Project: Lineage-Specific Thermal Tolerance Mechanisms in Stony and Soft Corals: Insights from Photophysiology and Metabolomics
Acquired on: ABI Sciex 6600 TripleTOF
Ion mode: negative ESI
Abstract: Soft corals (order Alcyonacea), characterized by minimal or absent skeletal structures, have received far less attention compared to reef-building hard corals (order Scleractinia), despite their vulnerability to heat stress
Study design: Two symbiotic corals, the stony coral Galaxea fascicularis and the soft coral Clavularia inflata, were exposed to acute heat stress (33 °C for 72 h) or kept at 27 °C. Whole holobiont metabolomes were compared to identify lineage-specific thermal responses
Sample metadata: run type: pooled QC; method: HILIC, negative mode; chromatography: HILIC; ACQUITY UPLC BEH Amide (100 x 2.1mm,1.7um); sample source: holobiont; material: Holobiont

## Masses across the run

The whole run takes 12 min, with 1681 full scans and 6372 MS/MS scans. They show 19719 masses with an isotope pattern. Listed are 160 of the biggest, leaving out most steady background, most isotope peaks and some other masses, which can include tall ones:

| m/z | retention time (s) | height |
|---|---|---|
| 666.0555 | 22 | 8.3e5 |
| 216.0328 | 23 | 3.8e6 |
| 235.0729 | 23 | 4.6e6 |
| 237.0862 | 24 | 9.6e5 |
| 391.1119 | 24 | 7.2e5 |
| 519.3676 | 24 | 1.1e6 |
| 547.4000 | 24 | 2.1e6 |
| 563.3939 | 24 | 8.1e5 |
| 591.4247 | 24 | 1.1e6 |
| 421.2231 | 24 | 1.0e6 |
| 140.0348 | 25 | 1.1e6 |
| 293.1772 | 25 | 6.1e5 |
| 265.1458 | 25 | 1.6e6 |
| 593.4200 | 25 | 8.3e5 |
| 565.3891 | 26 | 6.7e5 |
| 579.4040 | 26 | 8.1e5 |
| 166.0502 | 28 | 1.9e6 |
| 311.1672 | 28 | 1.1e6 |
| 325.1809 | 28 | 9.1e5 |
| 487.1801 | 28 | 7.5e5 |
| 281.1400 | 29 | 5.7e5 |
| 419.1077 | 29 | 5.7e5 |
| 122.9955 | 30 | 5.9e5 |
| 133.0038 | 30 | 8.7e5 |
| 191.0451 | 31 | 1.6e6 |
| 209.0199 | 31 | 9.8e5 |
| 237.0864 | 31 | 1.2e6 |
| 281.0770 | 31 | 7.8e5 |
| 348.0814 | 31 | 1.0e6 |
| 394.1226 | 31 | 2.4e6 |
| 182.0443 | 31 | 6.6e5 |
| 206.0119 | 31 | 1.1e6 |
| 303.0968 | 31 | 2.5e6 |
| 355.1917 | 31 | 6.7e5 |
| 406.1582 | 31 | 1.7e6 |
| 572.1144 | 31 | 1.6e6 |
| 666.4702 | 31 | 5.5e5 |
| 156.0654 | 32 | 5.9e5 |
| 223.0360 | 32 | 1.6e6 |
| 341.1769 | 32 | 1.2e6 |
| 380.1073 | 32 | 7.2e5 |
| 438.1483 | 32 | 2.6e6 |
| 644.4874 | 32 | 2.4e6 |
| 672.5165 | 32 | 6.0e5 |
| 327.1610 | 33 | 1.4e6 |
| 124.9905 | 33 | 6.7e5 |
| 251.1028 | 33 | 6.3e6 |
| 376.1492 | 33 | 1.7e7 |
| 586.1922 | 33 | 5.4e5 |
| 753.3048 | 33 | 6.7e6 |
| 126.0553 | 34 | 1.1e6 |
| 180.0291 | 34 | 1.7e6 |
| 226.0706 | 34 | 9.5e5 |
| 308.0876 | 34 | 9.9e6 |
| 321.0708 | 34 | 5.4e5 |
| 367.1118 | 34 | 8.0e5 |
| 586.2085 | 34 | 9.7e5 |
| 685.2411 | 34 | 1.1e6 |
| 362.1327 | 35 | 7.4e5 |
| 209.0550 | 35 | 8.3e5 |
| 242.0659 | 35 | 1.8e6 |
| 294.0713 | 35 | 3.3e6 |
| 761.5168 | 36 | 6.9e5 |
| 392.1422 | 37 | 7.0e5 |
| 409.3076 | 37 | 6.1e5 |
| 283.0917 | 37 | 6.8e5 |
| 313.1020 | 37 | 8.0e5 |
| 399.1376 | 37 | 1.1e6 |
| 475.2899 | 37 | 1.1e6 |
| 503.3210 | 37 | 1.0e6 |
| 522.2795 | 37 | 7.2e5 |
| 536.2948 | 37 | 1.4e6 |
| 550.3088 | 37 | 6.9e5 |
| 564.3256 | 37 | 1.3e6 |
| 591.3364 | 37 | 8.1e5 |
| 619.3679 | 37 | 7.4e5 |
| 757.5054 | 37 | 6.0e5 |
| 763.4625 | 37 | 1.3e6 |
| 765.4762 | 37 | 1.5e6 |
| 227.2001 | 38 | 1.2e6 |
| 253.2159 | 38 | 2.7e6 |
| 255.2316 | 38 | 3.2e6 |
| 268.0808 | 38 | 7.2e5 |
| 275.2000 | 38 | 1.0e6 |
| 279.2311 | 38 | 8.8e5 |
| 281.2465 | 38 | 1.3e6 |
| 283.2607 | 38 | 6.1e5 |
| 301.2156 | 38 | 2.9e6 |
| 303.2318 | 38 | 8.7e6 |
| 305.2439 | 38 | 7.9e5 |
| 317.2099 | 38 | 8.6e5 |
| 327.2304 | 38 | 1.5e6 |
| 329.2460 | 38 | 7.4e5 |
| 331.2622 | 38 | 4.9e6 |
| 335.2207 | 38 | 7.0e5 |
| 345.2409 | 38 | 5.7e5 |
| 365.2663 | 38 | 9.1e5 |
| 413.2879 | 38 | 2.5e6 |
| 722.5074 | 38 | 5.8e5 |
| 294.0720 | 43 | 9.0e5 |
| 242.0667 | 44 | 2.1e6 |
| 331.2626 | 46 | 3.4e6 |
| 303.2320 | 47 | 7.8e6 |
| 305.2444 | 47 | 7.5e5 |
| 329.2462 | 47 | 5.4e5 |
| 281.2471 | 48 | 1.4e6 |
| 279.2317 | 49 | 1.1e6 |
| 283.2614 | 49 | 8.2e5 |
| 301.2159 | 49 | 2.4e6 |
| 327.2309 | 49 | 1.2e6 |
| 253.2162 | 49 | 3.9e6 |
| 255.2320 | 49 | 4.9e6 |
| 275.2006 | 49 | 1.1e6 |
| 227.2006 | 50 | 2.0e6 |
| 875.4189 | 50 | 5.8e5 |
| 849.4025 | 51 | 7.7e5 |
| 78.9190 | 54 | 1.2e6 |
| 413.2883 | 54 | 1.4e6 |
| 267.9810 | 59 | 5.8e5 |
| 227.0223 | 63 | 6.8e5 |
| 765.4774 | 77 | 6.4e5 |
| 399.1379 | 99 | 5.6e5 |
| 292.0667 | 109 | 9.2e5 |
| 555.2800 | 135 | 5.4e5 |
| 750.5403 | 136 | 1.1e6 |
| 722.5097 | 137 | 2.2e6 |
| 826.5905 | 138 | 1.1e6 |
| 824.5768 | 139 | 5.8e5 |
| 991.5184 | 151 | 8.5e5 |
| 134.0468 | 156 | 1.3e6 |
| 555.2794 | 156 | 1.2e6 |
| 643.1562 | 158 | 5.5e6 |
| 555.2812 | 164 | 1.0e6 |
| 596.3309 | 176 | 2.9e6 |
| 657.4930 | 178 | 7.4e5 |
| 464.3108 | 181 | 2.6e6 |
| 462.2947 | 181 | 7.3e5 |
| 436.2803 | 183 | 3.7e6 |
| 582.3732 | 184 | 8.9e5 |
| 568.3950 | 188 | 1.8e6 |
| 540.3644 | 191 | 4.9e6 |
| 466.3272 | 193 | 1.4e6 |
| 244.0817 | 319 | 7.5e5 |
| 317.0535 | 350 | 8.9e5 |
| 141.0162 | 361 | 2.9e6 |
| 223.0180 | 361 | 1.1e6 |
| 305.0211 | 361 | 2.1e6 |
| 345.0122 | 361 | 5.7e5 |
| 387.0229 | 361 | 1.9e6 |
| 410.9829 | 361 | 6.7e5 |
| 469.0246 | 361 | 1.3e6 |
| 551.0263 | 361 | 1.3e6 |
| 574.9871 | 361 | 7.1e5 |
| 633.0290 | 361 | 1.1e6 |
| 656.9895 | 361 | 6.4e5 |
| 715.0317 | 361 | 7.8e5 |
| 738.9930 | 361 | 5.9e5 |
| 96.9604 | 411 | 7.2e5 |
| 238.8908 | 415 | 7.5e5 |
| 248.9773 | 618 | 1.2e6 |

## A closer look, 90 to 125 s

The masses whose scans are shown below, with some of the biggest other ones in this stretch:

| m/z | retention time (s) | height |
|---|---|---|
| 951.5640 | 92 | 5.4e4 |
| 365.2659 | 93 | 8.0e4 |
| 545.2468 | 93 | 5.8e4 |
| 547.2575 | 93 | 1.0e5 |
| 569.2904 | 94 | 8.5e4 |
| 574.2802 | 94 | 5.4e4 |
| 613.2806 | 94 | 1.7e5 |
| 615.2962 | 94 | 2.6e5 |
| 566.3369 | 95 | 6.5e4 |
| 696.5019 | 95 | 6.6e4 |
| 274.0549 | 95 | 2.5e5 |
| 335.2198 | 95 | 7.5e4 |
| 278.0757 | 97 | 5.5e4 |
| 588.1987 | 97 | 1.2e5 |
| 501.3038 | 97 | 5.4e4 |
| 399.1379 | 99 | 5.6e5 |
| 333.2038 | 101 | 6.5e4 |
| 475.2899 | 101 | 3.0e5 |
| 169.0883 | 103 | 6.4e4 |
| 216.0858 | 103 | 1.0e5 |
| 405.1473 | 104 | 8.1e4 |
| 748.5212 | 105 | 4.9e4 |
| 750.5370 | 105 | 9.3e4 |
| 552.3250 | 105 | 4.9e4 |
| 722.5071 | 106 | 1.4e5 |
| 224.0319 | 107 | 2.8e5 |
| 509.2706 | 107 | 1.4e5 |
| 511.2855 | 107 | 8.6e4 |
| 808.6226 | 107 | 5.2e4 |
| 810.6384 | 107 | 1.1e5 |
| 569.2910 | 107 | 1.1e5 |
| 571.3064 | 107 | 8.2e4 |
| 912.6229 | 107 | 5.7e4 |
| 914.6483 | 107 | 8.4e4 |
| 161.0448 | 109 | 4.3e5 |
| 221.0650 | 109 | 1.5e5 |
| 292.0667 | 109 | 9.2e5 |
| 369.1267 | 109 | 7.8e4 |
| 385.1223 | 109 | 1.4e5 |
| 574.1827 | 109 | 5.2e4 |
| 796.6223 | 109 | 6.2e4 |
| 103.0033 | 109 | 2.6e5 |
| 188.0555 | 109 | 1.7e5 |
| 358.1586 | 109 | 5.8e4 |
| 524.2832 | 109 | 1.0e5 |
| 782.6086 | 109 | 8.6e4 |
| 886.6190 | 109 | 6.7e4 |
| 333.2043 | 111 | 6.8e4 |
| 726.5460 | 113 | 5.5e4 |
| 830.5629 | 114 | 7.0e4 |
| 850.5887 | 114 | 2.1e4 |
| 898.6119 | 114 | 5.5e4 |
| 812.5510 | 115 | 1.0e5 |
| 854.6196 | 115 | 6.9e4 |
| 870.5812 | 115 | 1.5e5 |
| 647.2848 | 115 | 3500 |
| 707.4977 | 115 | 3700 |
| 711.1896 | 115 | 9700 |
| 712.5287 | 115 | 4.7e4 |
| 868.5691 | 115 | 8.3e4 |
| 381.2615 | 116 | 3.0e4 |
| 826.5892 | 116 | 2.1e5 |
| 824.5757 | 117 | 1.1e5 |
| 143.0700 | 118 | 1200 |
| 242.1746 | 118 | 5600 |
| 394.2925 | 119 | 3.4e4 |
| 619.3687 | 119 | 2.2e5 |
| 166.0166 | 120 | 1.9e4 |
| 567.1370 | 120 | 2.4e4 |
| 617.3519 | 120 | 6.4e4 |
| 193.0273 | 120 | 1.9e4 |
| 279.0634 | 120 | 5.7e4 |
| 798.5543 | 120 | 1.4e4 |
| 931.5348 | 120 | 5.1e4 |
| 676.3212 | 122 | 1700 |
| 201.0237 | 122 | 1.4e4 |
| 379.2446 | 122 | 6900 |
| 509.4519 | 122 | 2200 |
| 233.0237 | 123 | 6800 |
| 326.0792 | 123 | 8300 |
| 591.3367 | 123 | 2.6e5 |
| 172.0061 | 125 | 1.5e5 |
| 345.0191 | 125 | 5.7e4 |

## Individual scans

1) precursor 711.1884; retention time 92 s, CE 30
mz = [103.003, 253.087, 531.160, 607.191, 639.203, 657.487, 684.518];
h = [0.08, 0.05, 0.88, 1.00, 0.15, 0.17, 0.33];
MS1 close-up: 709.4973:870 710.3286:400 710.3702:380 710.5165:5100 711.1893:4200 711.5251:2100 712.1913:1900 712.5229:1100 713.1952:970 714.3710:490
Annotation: By mass alone: 103.003 C3H3O4-. Formula candidates: C30H35N2O18-, score 0.21; C28H39O21-, score 0.11.

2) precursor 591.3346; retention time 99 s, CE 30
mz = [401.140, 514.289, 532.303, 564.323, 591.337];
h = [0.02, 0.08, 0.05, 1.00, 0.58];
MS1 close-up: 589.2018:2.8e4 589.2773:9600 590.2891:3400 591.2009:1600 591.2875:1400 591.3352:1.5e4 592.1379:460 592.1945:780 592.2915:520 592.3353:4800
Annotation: Precursor loses HCN to 564.323.

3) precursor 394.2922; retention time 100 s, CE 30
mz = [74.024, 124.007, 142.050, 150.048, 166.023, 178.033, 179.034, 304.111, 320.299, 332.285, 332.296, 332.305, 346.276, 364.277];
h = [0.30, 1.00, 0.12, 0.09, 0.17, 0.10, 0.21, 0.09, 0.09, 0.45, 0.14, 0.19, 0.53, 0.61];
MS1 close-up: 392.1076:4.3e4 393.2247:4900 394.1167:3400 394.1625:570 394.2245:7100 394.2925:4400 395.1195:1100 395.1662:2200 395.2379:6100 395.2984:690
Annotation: Best ion formula, uncertain: C23H40NO4-. This scan alone may not settle the call. The spectrum may be mixed.

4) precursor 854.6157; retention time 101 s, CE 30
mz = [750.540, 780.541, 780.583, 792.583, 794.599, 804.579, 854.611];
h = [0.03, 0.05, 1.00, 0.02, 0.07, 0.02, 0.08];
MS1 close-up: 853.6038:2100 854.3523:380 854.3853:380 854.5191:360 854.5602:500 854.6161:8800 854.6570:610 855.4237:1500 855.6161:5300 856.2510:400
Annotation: Ion C48H89NO9P-, likely [M+CH3COO]- of C46H86NO7P; structure open. Class: Glycerophospholipids.

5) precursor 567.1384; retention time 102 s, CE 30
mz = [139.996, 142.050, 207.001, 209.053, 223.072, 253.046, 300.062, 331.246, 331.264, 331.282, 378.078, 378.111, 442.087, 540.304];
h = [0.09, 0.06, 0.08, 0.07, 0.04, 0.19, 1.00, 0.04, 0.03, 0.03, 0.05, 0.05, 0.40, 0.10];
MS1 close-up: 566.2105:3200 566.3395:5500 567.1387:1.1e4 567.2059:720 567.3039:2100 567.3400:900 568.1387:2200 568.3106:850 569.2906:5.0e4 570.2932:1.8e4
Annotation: Formula candidates: C23H27N4O11S-, score 0.19.

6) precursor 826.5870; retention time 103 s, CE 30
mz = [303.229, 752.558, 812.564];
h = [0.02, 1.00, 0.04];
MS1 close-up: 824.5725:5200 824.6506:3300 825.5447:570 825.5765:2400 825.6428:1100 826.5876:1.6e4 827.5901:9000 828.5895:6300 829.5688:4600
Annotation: Ion formula C46H85NO9P-; adduct and structure open. Class: Glycerophospholipids.

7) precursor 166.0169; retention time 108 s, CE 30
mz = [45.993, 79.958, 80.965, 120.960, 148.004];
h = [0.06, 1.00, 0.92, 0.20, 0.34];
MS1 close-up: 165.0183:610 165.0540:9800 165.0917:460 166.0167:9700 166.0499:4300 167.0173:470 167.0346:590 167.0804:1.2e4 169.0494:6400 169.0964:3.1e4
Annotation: Ion C4H8NO4S-, likely [M-H]- of C4H9NO4S; structure open.
Ranked candidates for C4H9NO4S [M-H]-: N-Acetyltaurine, CC(=O)NCCS(=O)(=O)O (0.11) | none of these (0.89)

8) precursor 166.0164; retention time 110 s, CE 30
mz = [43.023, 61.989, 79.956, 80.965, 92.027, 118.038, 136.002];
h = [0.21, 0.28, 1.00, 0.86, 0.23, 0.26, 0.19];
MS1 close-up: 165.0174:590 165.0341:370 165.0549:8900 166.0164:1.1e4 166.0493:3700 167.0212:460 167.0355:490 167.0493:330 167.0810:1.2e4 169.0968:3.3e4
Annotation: Ion formula C4H8NO4S-; adduct and structure open. This scan alone may not settle the call.

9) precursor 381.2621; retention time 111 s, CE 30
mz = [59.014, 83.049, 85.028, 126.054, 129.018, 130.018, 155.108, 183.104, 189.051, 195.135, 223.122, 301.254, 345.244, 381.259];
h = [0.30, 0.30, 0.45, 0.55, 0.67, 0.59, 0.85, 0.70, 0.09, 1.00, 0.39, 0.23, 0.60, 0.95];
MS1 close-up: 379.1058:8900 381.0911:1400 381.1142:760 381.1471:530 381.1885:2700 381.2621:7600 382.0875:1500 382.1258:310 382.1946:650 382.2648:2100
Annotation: Precursor loses 2 H2O to 345.244. By mass alone: 59.014 C2H3O2-.

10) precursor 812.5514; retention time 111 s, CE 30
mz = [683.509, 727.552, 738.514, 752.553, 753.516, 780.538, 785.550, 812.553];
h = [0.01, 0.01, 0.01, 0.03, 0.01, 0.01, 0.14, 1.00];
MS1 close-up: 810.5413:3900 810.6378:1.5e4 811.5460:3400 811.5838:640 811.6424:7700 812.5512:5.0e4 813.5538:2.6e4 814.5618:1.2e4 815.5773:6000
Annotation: Best ion formula, uncertain: C44H79NO10P-. This scan alone may not settle the call.

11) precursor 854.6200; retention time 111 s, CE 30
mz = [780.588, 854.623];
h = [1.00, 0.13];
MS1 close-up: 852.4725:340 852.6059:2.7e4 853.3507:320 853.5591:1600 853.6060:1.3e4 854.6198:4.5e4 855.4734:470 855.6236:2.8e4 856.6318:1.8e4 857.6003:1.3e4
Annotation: Ion C48H89NO9P-, likely [M+CH3COO]- of C46H86NO7P; structure open. Class: Glycerophospholipids. This scan alone may not settle the call.

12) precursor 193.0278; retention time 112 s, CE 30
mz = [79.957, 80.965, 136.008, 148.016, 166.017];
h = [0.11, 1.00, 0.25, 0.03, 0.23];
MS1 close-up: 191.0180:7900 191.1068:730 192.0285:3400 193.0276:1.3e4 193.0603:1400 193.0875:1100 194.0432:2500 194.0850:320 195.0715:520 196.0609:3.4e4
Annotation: Ion C5H9N2O4S-, likely [M-H]- of C5H10N2O4S; structure open.

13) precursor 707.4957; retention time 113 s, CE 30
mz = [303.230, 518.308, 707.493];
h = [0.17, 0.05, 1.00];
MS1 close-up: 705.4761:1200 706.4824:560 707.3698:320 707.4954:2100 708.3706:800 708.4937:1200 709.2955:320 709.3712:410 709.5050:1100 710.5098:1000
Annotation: A weak lead: PA O-38:5, C41H73O7P, [M-H]-. This scan alone may not settle the call.

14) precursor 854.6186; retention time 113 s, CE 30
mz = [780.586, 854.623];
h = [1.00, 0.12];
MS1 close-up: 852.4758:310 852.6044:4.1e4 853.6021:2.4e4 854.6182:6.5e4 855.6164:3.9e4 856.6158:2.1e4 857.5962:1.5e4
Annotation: Ion C48H89NO9P-, likely [M+CH3COO]- of C46H86NO7P; structure open. Class: Glycerophospholipids.

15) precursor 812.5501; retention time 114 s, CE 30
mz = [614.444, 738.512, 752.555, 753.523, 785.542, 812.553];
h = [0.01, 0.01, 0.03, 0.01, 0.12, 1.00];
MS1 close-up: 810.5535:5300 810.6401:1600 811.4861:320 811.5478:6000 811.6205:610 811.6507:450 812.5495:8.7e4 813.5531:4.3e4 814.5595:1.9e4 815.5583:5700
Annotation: Precursor loses HCN to 785.542. Best ion formula, uncertain: C44H79NO10P-. This scan alone may not settle the call.

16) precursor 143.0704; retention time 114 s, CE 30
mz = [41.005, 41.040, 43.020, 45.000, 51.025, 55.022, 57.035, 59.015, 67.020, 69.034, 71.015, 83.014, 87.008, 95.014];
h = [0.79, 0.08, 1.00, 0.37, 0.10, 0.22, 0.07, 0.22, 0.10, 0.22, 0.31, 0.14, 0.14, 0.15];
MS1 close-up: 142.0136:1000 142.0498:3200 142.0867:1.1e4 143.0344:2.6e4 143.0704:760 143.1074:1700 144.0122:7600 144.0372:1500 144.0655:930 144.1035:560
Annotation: Ion formula C7H11O3-; adduct and structure open. This scan alone may not settle the call. The spectrum may be mixed.

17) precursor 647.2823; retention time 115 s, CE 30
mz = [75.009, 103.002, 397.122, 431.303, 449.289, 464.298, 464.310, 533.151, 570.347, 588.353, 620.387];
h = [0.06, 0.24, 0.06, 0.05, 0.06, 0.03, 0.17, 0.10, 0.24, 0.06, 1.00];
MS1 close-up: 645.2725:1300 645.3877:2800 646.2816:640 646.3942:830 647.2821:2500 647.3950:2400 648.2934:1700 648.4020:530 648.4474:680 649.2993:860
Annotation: By mass alone: 103.002 C3H3O4-, 75.009 C2H3O3-. The spectrum may be mixed.

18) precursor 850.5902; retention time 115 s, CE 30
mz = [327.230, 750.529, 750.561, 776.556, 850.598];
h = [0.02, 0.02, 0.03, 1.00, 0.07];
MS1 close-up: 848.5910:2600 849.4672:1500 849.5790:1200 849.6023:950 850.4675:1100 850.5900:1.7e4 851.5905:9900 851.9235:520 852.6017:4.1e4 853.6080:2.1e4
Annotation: Likely the lipid PC O-38:6 (C46H82NO7P, [M+CH3COO]-). This scan alone may not settle the call.

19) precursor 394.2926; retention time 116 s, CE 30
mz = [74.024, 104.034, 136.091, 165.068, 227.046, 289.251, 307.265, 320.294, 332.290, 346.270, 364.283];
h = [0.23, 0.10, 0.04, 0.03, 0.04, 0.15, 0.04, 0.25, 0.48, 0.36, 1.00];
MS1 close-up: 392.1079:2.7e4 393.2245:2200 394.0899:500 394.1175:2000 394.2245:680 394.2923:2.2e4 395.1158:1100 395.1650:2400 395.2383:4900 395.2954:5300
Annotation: Assigned product ions: 364.283 C22H38NO3-, 320.294 C21H38NO-, 74.024 C2H4NO2-. Ion C23H40NO4-, likely [M-H]- of C23H41NO4; structure open. Class: Carboxylic acids and derivatives.

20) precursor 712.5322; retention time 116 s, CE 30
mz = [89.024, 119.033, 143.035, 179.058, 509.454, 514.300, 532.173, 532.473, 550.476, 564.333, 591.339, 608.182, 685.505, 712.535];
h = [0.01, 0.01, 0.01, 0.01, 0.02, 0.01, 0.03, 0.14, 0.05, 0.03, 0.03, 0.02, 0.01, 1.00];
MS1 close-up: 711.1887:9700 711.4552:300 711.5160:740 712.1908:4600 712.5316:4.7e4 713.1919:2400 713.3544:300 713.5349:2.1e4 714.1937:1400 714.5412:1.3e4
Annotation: Ion C40H74NO9-, likely [M-H]- of C40H75NO9; structure open. Class: Sphingolipids.

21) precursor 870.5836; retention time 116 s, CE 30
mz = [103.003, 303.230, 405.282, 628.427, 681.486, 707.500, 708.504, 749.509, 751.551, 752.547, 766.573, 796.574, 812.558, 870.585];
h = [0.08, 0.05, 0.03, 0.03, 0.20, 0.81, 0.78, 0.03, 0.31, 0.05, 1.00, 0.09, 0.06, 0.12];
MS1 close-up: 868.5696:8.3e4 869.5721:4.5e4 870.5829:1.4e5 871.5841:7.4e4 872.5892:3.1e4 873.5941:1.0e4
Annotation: Ion formula C47H85NO11P-; adduct and structure open. This ion alone may not settle the call.

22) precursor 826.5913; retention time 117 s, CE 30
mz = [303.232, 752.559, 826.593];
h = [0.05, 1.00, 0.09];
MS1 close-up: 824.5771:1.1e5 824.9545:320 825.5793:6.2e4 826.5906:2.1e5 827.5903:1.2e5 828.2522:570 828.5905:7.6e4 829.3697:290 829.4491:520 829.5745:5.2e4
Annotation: Ion formula C46H85NO9P-; adduct and structure open. Class: Glycerophospholipids.

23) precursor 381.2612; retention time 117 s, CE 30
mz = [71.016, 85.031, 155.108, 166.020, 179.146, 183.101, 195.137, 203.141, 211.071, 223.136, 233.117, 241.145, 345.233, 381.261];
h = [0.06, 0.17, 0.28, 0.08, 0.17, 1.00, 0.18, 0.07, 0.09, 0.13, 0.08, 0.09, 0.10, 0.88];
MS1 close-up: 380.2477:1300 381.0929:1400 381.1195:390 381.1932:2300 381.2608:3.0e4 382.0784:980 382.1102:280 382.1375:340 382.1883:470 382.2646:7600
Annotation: Ion C22H37O5-, likely [M-H]- of C22H38O5; structure open. Class: Fatty Acyls.

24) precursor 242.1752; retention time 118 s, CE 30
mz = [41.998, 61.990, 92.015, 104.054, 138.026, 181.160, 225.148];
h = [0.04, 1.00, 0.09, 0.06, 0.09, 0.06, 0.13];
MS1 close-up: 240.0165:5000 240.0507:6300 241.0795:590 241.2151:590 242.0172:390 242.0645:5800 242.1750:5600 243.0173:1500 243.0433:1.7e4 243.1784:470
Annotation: Assigned product ions: 225.148 C13H21O3-, 181.160 C12H21O-. Ion formula C13H24NO3-; adduct and structure open.

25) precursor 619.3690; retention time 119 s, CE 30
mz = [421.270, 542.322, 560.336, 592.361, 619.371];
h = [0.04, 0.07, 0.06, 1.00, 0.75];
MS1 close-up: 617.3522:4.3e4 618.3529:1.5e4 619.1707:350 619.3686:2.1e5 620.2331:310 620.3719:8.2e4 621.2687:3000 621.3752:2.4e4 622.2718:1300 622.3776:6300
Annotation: Precursor loses HCN to 592.361. Formula candidates: C32H51N4O8-, score 0.08.

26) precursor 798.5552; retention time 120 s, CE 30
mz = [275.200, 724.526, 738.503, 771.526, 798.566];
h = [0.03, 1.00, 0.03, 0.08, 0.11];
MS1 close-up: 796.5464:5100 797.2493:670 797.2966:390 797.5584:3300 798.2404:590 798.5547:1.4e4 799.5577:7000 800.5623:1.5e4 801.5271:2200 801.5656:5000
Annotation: Ion formula C44H81NO9P-; adduct and structure open. Class: Glycerophospholipids.

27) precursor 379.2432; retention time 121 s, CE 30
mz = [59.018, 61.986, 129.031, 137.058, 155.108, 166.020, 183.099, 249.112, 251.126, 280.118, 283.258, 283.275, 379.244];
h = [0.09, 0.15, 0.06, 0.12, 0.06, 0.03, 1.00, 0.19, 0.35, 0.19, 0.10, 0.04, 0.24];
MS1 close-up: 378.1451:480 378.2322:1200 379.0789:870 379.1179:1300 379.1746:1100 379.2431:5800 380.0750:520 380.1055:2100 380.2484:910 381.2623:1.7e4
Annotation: Best ion formula, uncertain: C22H35O5-. This scan alone may not settle the call. Much of the strong signal is not assigned to this ion.

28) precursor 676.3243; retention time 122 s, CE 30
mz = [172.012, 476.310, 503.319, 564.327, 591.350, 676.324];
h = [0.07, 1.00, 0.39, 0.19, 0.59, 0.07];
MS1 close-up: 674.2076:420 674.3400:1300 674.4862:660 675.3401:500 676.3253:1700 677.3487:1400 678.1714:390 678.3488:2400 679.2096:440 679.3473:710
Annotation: Formula candidates: C35H51NO10P-, score 0.18.

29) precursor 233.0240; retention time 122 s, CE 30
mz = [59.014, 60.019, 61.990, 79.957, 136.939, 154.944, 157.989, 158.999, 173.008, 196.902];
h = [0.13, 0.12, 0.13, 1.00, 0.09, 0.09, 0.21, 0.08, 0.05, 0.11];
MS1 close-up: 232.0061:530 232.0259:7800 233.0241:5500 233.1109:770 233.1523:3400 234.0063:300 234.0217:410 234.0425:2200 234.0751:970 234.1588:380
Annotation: Likely inorganic or metal-containing ion.

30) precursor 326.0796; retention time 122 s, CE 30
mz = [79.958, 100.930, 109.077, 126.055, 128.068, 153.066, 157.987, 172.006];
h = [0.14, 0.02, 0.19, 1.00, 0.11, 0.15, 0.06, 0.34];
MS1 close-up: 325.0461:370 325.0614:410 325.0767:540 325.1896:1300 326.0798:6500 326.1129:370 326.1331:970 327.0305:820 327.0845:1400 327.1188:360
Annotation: Formula candidates: C13H16N3O5S-, score 0.61.

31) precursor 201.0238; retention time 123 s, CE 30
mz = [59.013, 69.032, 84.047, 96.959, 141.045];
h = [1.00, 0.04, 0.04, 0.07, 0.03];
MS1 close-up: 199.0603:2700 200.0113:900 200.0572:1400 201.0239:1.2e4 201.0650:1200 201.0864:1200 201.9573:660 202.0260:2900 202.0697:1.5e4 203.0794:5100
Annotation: By mass alone: 59.013 C2H3O2-.

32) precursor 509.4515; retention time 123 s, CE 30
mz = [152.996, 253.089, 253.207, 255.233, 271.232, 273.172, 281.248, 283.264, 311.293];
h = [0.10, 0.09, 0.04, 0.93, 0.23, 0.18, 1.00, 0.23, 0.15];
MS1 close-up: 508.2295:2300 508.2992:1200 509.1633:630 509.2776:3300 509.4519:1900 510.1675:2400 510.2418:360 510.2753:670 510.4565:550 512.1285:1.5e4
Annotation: Best ion formula, uncertain: C32H61O4-. This scan alone may not settle the call. The spectrum may be mixed.
Ranked candidates for C32H62O4 [M-H]-: 4-hexadecanoyloxyhexadecanoic acid, CCCCCCCCCCCCCCCC(=O)OC(CCCCCCCCCCCC)CCC(=O)O (0.14) | 3-hexadecanoyloxyhexadecanoic acid, CCCCCCCCCCCCCCCC(=O)OC(CCCCCCCCCCCCC)CC(=O)O (0.08) | 9-hexadecanoyloxyhexadecanoic acid, CCCCCCCCCCCCCCCC(=O)OC(CCCCCCC)CCCCCCCC(=O)O (0.05) | 7-hexadecanoyloxyhexadecanoic acid, CCCCCCCCCCCCCCCC(=O)OC(CCCCCCCCC)CCCCCC(=O)O (0.04) | 14-hexadecanoyloxyhexadecanoic acid, CCCCCCCCCCCCCCCC(=O)OC(CC)CCCCCCCCCCCCC(=O)O (0.04) | none of these (0.65)

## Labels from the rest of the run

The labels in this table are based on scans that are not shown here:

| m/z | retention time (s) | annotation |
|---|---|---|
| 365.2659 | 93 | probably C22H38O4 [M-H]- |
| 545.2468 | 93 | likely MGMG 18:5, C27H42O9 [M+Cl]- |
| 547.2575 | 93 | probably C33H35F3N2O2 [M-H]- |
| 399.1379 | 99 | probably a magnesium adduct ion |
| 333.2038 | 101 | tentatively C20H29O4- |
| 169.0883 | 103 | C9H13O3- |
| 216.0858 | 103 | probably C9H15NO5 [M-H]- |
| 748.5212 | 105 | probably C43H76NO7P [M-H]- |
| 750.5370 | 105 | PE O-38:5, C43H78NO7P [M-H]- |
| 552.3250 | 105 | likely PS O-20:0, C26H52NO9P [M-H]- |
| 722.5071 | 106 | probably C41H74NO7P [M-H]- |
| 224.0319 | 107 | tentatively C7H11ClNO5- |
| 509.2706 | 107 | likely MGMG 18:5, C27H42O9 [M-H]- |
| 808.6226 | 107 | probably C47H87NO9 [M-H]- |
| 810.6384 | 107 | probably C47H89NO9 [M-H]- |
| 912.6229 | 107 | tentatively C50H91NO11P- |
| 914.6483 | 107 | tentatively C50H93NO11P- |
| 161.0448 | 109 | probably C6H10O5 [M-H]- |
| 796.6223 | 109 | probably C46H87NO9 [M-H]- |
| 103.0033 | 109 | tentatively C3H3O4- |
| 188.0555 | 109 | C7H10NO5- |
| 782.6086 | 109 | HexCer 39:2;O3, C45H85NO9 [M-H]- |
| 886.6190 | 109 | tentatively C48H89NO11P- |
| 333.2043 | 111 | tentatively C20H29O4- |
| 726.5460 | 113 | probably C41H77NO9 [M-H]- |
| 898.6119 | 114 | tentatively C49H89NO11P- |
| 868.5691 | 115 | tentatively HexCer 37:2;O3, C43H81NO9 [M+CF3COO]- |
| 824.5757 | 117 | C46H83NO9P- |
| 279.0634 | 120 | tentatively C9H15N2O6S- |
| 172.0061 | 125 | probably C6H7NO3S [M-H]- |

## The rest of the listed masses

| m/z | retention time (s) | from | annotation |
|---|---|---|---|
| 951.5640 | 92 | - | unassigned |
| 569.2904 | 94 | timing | probably [M+CH3COO]- of the molecule that gives 545.2468 (likely MGMG 18:5) |
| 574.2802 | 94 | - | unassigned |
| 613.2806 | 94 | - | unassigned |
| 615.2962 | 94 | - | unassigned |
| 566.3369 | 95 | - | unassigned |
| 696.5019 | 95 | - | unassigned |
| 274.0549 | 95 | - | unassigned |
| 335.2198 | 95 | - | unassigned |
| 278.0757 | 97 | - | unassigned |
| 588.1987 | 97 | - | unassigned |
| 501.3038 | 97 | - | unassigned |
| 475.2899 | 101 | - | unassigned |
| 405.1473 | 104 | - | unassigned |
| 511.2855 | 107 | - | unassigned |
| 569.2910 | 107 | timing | probably [M+CH3COO]- of the molecule that gives 509.2706 (likely MGMG 18:5) |
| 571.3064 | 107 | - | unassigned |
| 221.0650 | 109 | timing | probably [M+CH3COO]- of the molecule that gives 161.0448 (C6H10O5) |
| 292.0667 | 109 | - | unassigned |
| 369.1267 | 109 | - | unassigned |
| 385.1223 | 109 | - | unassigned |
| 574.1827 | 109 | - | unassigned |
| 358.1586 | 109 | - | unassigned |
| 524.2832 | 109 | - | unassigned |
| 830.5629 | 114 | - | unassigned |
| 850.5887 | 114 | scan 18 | likely PC O-38:6, C46H82NO7P [M+CH3COO]- |
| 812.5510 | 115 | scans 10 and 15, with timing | tentatively C44H79NO10P-, though it may just be [M+Na-2H]- of the molecule that gives 850.5887 (likely PC O-38:6) |
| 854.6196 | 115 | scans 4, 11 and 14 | probably C46H86NO7P [M+CH3COO]- |
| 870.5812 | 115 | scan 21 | probably C47H85NO11P- |
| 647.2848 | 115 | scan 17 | unassigned |
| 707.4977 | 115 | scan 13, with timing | tentatively PA O-38:5, C41H73O7P [M-H]-, though it may just be an in-source fragment of the molecule that gives 870.5812 (C47H85NO11P-) |
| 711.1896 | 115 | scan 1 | unassigned |
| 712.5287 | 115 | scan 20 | probably C40H75NO9 [M-H]- |
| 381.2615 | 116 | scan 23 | probably C22H38O5 [M-H]- |
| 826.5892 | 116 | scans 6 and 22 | C46H85NO9P- |
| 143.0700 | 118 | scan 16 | probably C7H11O3- (the spectrum may be mixed) |
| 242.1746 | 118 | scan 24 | C13H24NO3- |
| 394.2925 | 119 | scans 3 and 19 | probably C23H41NO4 [M-H]- |
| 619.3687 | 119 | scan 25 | unassigned |
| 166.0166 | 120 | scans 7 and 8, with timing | C4H8NO4S-, probably an in-source fragment of the molecule that gives 193.0273 (C5H10N2O4S) |
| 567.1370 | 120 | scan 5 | unassigned |
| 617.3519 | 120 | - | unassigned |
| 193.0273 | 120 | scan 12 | probably C5H10N2O4S [M-H]- |
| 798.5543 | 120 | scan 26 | C44H81NO9P- |
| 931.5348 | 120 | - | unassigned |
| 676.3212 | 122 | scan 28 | unassigned |
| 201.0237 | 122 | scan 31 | unassigned |
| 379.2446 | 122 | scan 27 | tentatively C22H35O5- (the spectrum may be mixed) |
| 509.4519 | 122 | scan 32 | tentatively C32H61O4- (the spectrum may be mixed) |
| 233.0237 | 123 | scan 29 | probably an inorganic or metal-containing ion |
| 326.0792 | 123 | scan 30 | unassigned |
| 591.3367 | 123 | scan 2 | unassigned |
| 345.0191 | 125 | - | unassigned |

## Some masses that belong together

- At 93 s, 2 masses probably come from one molecule, likely MGMG 18:5 (C27H42O9): 545.2468 [M+Cl]- and 569.2904 [M+CH3COO]-.
- At 107 s, 2 masses probably come from one molecule, likely MGMG 18:5 (C27H42O9): 509.2706 [M-H]- and 569.2910 [M+CH3COO]-.
- At 109 s, 2 masses probably come from one molecule, C6H10O5: 161.0448 [M-H]- and 221.0650 [M+CH3COO]-.
- At 120 s, 2 masses probably come from one molecule, C5H10N2O4S: 193.0273 [M-H]- and 166.0166 fragment.